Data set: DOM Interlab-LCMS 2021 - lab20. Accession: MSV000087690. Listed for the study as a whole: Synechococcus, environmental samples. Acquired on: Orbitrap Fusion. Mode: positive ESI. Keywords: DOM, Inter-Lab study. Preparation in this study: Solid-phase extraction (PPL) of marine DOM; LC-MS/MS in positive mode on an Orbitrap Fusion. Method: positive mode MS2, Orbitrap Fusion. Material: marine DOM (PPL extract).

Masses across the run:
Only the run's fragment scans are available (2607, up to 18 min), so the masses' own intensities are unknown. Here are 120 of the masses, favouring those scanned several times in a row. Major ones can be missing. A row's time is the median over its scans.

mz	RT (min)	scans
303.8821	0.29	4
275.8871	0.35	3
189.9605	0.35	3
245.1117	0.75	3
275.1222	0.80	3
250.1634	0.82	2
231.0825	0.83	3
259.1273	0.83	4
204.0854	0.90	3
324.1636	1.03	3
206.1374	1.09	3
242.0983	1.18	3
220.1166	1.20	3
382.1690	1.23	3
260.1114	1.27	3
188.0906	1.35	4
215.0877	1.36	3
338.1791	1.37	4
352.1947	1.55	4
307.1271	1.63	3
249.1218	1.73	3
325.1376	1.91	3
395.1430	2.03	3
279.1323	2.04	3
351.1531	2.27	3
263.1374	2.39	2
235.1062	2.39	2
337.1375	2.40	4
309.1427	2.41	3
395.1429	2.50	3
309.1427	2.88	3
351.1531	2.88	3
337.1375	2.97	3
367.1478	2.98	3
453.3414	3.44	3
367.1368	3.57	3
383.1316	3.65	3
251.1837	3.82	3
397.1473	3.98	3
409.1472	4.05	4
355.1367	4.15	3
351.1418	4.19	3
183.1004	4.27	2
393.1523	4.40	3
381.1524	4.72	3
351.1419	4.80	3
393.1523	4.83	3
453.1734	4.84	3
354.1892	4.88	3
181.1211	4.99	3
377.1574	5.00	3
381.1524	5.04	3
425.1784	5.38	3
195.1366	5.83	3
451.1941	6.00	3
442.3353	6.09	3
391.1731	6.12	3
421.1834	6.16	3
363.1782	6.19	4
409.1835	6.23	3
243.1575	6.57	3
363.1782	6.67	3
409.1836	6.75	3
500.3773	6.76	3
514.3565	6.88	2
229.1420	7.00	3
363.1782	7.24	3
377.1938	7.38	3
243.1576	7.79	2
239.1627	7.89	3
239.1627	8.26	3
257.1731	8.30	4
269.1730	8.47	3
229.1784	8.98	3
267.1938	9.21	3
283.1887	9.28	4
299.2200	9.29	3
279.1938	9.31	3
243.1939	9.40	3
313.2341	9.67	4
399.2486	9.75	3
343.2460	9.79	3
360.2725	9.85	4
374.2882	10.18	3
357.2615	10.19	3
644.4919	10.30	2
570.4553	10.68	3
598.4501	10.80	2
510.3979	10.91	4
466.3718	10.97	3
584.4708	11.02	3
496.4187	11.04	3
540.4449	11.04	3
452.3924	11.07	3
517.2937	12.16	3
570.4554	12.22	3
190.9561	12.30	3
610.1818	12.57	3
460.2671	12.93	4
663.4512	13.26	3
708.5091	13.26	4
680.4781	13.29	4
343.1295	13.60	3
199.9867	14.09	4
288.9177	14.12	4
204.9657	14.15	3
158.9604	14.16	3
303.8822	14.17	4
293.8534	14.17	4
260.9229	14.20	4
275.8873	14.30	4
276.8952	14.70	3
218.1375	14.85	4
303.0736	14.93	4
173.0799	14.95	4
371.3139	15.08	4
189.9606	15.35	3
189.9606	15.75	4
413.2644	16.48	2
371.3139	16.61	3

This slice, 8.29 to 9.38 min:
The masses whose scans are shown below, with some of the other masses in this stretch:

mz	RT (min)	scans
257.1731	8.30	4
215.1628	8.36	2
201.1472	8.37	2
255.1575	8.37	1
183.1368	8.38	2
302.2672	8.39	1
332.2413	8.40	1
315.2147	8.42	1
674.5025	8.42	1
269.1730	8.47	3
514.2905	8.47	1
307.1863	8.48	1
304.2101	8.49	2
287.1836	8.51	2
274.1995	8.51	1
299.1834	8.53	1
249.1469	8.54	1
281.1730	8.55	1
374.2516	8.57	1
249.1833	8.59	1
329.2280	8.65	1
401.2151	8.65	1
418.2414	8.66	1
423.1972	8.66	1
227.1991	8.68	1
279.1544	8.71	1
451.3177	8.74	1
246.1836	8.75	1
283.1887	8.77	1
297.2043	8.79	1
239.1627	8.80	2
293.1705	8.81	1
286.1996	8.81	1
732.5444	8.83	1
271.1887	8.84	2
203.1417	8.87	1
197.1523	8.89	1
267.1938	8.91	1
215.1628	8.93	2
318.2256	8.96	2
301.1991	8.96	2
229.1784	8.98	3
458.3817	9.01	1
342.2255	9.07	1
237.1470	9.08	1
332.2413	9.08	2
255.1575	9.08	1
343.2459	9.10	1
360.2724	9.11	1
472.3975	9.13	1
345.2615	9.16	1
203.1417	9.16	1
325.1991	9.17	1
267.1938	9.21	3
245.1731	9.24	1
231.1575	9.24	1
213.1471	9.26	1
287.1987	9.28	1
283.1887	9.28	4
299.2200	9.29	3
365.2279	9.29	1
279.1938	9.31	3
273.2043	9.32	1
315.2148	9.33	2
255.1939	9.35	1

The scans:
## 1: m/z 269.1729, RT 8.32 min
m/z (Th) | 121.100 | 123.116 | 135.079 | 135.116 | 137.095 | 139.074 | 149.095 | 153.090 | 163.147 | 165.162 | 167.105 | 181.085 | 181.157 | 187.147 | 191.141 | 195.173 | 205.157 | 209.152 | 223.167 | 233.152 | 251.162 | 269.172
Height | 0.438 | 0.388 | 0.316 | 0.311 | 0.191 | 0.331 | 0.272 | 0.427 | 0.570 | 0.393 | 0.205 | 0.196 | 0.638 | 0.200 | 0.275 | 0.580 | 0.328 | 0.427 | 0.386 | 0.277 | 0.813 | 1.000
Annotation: Composition C15H25O4+; not identified further.

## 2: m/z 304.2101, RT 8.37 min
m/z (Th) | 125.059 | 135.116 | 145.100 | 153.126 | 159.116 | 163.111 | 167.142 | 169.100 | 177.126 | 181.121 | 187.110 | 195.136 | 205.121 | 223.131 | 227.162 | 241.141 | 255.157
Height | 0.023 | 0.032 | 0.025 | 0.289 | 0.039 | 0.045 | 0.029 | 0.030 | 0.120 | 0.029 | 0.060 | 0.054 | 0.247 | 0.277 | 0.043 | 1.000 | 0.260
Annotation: Fragment formulas: 241.141 C13H21O4+, 223.131 C13H19O3+, 153.126 C10H17O+. Ion C15H30NO5+, likely [M+NH4]+ of C15H26O5; structure open.

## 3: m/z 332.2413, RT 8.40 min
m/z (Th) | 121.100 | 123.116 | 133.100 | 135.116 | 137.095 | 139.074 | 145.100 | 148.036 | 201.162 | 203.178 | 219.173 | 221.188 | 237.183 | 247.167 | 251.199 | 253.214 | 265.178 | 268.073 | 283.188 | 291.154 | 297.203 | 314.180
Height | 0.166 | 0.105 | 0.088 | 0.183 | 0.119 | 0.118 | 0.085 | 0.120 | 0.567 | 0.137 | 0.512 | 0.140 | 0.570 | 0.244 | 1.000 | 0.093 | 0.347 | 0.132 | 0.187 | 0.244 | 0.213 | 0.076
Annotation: Ion C17H34NO5+, likely [M+NH4]+ of C17H30O5; structure open.

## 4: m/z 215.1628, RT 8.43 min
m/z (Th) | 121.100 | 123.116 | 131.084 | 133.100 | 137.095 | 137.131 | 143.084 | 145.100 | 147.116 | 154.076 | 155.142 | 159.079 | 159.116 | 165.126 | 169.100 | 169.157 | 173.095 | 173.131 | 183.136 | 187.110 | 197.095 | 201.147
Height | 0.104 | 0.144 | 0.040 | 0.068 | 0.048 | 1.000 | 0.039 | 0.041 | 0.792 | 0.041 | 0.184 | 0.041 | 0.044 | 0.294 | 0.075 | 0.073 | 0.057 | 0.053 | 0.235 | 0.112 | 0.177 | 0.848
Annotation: Ion C12H23O3+, likely [M+H]+ of C12H22O3; structure open.

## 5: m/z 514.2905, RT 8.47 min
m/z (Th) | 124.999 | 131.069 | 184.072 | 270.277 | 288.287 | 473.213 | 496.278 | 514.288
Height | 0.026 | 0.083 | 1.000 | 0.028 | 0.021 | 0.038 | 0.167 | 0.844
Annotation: Assigned product ions: 496.278 C26H43NO6P+, 184.072 C5H15NO4P+. Formula only (level 4): C26H44NO7P, [M+H]+.

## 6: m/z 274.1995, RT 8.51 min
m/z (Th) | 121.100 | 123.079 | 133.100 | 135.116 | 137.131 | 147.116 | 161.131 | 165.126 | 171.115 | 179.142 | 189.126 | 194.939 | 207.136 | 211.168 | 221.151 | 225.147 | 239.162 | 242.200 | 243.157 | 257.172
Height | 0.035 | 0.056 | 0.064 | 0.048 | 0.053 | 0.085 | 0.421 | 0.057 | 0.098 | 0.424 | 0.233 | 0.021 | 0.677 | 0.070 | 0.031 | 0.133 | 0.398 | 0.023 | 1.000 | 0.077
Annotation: Composition C14H28NO4+; not identified further.

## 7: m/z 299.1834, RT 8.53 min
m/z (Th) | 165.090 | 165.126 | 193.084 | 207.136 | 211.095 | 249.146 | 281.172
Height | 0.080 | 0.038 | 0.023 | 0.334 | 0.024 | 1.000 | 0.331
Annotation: Composition C16H27O5+; not identified further.

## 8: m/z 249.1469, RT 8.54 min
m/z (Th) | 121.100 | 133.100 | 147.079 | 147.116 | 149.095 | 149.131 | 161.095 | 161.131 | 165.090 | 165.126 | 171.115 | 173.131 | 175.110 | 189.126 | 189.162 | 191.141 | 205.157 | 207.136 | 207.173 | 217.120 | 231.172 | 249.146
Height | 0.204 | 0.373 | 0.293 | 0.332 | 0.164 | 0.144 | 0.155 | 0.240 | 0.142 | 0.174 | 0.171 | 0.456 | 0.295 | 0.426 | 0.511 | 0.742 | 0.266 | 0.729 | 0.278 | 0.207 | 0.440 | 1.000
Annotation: Composition C15H21O3+; not identified further.

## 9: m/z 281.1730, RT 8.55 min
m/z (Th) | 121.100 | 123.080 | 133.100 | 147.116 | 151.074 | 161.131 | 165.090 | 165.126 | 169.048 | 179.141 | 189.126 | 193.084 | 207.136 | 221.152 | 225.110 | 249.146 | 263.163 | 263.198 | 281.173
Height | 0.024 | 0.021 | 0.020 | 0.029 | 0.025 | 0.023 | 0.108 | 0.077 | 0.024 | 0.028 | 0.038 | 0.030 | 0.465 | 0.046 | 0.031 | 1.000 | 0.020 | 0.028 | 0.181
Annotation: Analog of Methyl jasmonate (CCC=CCC1C(=O)CCC1CC(=O)OC); mass difference +56.0262, +C3H4O. (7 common, 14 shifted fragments) Likely C16H24O4, observed as [M+H]+. The formula is firmer than the structure.

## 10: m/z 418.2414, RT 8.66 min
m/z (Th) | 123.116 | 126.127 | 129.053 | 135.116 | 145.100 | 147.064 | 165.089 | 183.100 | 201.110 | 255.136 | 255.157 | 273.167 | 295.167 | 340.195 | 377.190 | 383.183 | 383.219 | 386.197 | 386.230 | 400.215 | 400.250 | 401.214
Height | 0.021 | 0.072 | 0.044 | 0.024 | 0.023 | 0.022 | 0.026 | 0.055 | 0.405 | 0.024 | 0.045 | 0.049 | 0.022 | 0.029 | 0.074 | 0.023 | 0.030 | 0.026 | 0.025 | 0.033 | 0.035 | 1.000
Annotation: Tentatively (AA-BD)2 cylic, O=C1CCCCC(=O)OCCCCOC(=O)CCCCC(=O)OCCCCO1 (C20H32O8, [M+NH4]+).
Chance of each structure for C20H32O8 [M+NH4]+:
(AA-BD)2 cylic, O=C1CCCCC(=O)OCCCCOC(=O)CCCCC(=O)OCCCCO1, p=0.65
not listed, p=0.35

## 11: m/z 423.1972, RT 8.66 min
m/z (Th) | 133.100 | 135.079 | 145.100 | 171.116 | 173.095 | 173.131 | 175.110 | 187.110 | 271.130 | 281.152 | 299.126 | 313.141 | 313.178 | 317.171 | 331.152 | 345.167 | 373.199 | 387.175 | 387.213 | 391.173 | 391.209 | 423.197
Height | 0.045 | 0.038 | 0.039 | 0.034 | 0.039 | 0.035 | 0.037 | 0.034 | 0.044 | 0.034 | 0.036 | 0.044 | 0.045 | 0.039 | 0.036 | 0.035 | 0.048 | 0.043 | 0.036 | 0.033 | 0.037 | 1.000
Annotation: Comes out with scan 10, and together they fit one molecule, C20H32O8, as [M+NH4]+ there and [M+Na]+ here. The ion is then C20H32NaO8+.

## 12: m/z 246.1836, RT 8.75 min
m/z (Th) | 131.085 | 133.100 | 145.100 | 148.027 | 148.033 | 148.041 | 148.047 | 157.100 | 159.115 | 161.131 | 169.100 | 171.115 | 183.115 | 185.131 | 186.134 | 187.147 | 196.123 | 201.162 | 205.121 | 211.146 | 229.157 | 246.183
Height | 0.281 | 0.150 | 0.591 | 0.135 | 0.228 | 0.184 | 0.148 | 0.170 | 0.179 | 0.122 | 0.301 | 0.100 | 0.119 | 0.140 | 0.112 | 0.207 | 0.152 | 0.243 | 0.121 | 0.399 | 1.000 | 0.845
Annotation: Peaks explained: 229.157 C16H21O+, 211.146 C16H19+, 169.100 C13H13+, 145.100 C11H13+. Composition C16H24NO+; not identified further.

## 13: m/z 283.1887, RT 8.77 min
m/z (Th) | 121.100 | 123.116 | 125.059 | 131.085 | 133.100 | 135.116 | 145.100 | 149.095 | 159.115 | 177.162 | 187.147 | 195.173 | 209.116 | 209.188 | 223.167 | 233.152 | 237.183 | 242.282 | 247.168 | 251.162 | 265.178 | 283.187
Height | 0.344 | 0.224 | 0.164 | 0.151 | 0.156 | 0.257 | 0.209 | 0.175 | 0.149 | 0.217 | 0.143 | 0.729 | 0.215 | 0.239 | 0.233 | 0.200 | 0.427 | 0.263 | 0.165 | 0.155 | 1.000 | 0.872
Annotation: Composition C16H27O4+; not identified further.

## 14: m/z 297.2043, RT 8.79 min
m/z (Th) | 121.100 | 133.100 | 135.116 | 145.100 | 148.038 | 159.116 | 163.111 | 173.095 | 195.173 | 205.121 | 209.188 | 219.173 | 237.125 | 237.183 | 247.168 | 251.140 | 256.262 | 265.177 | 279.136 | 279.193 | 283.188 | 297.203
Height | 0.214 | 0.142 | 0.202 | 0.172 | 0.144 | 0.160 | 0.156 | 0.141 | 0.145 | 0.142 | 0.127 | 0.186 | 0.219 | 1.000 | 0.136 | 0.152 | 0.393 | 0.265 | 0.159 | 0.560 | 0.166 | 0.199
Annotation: Assigned product ions: 279.193 C17H27O3+, 237.183 C15H25O2+. Composition C17H29O4+; not identified further.

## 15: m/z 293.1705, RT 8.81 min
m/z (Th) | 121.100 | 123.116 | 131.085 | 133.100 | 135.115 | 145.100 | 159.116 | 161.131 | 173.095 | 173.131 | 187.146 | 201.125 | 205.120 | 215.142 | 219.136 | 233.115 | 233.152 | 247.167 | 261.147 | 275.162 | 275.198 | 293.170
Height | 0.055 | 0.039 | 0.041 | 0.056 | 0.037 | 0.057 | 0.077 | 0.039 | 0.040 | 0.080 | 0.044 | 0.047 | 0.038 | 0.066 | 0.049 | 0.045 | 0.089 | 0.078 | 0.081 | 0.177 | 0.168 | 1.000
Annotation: Ion C15H26NaO4+, likely [M+Na]+ of C15H26O4; structure open. This ion alone may not settle the call.

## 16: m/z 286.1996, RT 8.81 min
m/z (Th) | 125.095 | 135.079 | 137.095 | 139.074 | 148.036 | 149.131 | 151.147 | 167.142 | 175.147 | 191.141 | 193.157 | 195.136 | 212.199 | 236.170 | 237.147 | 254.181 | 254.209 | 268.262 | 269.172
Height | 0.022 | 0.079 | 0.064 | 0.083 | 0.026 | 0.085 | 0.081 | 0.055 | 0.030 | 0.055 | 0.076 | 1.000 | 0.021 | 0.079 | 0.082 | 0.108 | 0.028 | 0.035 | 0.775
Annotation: Assigned ions: 269.172 C15H25O4+, 237.147 C14H21O3+, 195.136 C12H19O2+, 151.147 C11H19+, 149.131 C11H17+, 139.074 C8H11O2+. Composition C15H28NO4+; not identified further.

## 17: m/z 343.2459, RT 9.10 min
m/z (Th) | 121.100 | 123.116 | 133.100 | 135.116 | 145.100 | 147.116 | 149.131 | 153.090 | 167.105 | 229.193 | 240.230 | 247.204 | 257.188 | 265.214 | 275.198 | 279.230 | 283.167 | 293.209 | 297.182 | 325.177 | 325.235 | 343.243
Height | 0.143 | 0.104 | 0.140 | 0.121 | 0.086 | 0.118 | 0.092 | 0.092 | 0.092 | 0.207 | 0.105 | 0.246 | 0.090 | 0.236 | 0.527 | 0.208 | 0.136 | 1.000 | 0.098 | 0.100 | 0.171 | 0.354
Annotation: Peaks explained: 293.209 C18H29O3+, 275.198 C18H27O2+. Ion C19H35O5+, likely [M+H]+ of C19H34O5; structure open.

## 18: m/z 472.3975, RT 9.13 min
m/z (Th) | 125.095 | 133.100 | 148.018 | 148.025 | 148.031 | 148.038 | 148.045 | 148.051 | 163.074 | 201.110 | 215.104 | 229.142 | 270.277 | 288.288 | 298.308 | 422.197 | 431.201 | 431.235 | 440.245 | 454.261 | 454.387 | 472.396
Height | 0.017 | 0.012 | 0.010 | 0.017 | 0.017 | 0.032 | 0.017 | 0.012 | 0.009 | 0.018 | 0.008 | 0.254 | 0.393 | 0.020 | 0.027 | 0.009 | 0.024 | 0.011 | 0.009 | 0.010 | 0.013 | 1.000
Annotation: Assigned ions: 298.308 C19H40NO+, 288.288 C17H38NO2+, 270.277 C17H36NO+, 229.142 C12H21O4+. C27H54NO5+ fits the precursor's mass; [M+H]+ of C27H53NO5. Structure not assigned.

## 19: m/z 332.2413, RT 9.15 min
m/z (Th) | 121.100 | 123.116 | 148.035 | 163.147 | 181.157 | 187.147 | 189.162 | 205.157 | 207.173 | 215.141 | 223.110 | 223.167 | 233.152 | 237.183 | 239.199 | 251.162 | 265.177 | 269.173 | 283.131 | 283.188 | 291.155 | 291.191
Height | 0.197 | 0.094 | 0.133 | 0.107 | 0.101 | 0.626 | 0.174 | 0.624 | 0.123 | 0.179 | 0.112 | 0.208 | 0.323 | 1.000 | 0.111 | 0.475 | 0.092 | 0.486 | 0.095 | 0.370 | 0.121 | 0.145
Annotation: Assigned ions: 269.173 C15H25O4+, 237.183 C15H25O2+, 205.157 C14H21O+, 187.147 C14H19+. Ion C17H34NO5+, likely [M+NH4]+ of C17H30O5; structure open.

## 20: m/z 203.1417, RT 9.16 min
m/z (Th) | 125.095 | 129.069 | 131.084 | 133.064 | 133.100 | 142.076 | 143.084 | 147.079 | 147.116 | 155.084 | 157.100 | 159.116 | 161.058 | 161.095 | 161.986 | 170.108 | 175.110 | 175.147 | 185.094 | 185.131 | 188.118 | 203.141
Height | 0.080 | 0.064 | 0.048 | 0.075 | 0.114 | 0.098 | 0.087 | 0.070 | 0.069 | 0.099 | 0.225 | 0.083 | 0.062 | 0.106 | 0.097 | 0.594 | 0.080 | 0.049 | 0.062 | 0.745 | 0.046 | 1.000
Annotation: Fragments: 185.131 C14H17+, 161.095 C11H13O+, 157.100 C12H13+, 155.084 C12H11+, 143.084 C11H11+, 133.100 C10H13+. Composition C14H19O+; not identified further.

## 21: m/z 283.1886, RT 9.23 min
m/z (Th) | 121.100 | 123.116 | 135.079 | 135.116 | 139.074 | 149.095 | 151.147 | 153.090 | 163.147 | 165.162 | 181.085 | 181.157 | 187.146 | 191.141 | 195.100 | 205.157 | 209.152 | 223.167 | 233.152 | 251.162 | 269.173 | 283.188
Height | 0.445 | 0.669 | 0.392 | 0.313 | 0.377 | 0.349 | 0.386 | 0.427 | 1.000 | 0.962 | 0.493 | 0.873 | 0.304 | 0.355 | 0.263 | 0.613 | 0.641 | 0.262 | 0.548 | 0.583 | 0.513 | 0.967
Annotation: Ion C16H27O4+, likely [M+H]+ of C16H26O4; structure open.

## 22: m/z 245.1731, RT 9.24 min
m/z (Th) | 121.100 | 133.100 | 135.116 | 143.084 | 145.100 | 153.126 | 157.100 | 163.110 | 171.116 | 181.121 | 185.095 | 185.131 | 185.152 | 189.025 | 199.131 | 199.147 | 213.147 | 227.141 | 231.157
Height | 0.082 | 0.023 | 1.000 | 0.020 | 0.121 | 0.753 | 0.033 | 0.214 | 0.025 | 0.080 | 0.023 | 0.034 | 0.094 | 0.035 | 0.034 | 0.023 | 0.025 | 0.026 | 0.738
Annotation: Ion C13H25O4+, likely [M+H]+ of C13H24O4; structure open. Likely class: Fatty Acyls.
Chance of each structure for C13H24O4 [M+H]+:
Dimethyl undecanedioate, COC(=O)CCCCCCCCCC(=O)OC, p=0.14
12-methoxy-12-oxododecanoic acid, COC(=O)CCCCCCCCCCC(=O)O, p=0.04
not listed, p=0.82

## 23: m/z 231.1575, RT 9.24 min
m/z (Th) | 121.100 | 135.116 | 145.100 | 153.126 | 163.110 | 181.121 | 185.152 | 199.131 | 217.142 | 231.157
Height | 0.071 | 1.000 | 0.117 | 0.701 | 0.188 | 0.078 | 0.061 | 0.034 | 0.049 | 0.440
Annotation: Composition C12H23O4+; not identified further.

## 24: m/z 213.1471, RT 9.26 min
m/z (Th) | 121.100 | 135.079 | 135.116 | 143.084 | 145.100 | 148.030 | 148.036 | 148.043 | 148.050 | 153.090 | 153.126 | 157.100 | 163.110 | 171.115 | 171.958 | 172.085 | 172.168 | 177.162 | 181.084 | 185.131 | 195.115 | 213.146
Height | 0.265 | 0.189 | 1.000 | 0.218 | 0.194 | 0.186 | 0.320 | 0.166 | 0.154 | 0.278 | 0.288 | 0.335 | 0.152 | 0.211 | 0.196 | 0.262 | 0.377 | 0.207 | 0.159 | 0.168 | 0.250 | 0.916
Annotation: Assigned product ions: 153.126 C10H17O+, 153.090 C9H13O2+, 145.100 C11H13+, 143.084 C11H11+, 135.116 C10H15+, 121.100 C9H13+. Ion C12H21O3+, likely [M+H]+ of C12H20O3; structure open.

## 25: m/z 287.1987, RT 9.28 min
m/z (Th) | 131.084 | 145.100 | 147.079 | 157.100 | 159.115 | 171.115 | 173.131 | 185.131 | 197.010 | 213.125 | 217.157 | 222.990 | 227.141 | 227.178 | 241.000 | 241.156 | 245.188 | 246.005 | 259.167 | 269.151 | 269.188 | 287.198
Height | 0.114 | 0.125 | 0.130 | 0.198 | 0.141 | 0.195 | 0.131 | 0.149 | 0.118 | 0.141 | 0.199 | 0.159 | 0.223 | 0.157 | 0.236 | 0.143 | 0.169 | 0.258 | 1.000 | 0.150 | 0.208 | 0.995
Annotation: Assigned ions: 269.188 C19H25O+, 259.167 C17H23O2+, 227.141 C16H19O+, 217.157 C15H21O+. Composition C19H27O2+; not identified further.

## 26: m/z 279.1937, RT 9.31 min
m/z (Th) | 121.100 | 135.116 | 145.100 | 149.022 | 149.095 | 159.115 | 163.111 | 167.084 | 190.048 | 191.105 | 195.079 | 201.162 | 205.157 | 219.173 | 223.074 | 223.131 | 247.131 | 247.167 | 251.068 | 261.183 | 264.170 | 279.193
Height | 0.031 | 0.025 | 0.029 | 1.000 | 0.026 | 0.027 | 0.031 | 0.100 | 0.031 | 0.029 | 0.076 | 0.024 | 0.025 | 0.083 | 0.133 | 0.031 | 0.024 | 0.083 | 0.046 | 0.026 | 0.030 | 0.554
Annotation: Composition C17H27O3+; not identified further.

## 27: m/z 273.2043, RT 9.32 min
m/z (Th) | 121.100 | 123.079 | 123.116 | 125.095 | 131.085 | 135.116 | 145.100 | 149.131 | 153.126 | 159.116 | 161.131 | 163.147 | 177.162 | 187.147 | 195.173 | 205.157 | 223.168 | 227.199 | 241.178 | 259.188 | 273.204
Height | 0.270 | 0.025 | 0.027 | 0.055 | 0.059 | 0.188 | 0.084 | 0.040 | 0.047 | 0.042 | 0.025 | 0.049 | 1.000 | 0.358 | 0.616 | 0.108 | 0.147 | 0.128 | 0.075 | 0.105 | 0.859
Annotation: [M+H]+ of C15H28O4; a weak lead is 14-methoxy-14-oxotetradecanoic acid, COC(=O)CCCCCCCCCCCCC(=O)O or something close to it. Likely class: Fatty Acyls.
Chance of each structure for C15H28O4 [M+H]+:
14-methoxy-14-oxotetradecanoic acid, COC(=O)CCCCCCCCCCCCC(=O)O, p=0.14
Pentadecanedioic acid, O=C(O)CCCCCCCCCCCCCC(=O)O, p=0.05
not listed, p=0.81

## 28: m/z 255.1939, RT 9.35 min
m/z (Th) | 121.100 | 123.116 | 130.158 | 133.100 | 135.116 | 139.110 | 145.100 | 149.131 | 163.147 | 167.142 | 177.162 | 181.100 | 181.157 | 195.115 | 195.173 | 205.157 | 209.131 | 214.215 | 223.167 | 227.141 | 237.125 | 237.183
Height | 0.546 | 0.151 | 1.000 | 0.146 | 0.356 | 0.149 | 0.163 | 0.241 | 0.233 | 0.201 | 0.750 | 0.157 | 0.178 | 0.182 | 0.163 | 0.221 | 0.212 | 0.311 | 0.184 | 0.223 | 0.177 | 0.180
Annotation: Peaks explained: 177.162 C13H21+, 121.100 C9H13+. Composition C15H27O3+; not identified further.
Chance of each structure for C15H26O3 [M+H]+:
6-Acetoxydihydrotheaspirane, CC(=O)OC1(C)CCCC(C)(C)C12CCC(C)O2, p=0.46
COC(=O)C1C(O)CCC1C(C)CCC=C(C)C, p=0.05
not listed, p=0.49

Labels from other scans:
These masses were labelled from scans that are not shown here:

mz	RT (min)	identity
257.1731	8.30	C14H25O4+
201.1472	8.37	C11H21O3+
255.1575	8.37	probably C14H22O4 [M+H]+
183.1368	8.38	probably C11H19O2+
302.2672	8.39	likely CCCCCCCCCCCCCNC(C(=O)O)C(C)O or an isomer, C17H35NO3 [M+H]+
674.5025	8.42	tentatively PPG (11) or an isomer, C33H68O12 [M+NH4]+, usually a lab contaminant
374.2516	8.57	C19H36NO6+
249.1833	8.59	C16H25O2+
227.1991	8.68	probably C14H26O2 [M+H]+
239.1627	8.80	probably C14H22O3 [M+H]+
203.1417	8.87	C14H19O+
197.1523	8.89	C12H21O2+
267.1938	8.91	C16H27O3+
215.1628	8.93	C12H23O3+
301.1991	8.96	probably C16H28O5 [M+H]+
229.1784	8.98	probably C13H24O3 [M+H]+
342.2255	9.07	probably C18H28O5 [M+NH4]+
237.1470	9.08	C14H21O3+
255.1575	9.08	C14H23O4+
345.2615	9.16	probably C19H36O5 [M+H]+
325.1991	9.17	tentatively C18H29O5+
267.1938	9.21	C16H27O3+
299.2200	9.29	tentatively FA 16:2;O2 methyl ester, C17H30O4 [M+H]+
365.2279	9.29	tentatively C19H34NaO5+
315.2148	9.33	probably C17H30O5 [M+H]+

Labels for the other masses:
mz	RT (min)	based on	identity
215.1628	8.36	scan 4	probably C12H22O3 [M+H]+
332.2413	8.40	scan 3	probably C17H30O5 [M+NH4]+
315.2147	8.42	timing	probably [M+H]+ of the molecule that gives 332.2413 (C17H30O5)
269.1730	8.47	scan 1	C15H25O4+
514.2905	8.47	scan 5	probably C26H44NO7P [M+H]+
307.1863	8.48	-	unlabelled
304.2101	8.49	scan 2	probably C15H26O5 [M+NH4]+
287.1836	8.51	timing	probably [M+H]+ of the molecule that gives 304.2101 (C15H26O5)
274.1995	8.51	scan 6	C14H28NO4+
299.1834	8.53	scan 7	C16H27O5+
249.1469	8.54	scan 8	C15H21O3+
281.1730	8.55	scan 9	probably C16H24O4 [M+H]+
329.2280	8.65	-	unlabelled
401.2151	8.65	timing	probably [M+H]+ of the molecule that gives 418.2414 (tentatively (AA-BD)2 cylic), usually a lab contaminant
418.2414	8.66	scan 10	tentatively (AA-BD)2 cylic, C20H32O8 [M+NH4]+, usually a lab contaminant
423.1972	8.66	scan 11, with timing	probably [M+Na]+ of the molecule that gives 418.2414 (tentatively (AA-BD)2 cylic), usually a lab contaminant
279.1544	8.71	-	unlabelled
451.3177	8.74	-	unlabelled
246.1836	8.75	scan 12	C16H24NO+
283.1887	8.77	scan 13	C16H27O4+
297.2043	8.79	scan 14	C17H29O4+
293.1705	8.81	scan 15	probably C15H26O4 [M+Na]+
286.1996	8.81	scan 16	C15H28NO4+
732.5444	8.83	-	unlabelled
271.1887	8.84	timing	probably [M+H]+ of the molecule that gives 293.1705 (C15H26O4)
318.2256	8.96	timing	probably [M+NH4]+ of the molecule that gives 301.1991 (C16H28O5)
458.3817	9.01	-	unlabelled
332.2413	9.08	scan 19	probably C17H30O5 [M+NH4]+
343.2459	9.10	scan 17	probably C19H34O5 [M+H]+
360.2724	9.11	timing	probably [M+NH4]+ of the molecule that gives 343.2459 (C19H34O5)
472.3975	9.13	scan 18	probably C27H53NO5 [M+H]+
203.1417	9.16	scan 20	C14H19O+
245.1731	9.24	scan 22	probably C13H24O4 [M+H]+
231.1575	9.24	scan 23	C12H23O4+
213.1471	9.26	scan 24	probably C12H20O3 [M+H]+
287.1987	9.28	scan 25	C19H27O2+
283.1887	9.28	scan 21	probably C16H26O4 [M+H]+
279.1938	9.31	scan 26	probably C17H27O3+
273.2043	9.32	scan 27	tentatively 14-methoxy-14-oxotetradecanoic acid or an isomer, C15H28O4 [M+H]+
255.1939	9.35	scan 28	C15H27O3+

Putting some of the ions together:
- At 8.40 min, 2 masses probably come from one molecule, C17H30O5: 332.2413 [M+NH4]+ and 315.2147 [M+H]+.
- At 8.49 min, 2 masses probably come from one molecule, C15H26O5: 304.2101 [M+NH4]+ and 287.1836 [M+H]+.
- At 8.66 min, 3 masses probably come from one molecule, tentatively (AA-BD)2 cylic (C20H32O8), usually a lab contaminant: 418.2414 [M+NH4]+, 401.2151 [M+H]+ and 423.1972 [M+Na]+.
- At 8.81 min, 2 masses probably come from one molecule, C15H26O4: 293.1705 [M+Na]+ and 271.1887 [M+H]+.
- At 8.96 min, 2 masses probably come from one molecule, C16H28O5: 301.1991 [M+H]+ and 318.2256 [M+NH4]+.
- At 9.10 min, 2 masses probably come from one molecule, C19H34O5: 343.2459 [M+H]+ and 360.2724 [M+NH4]+.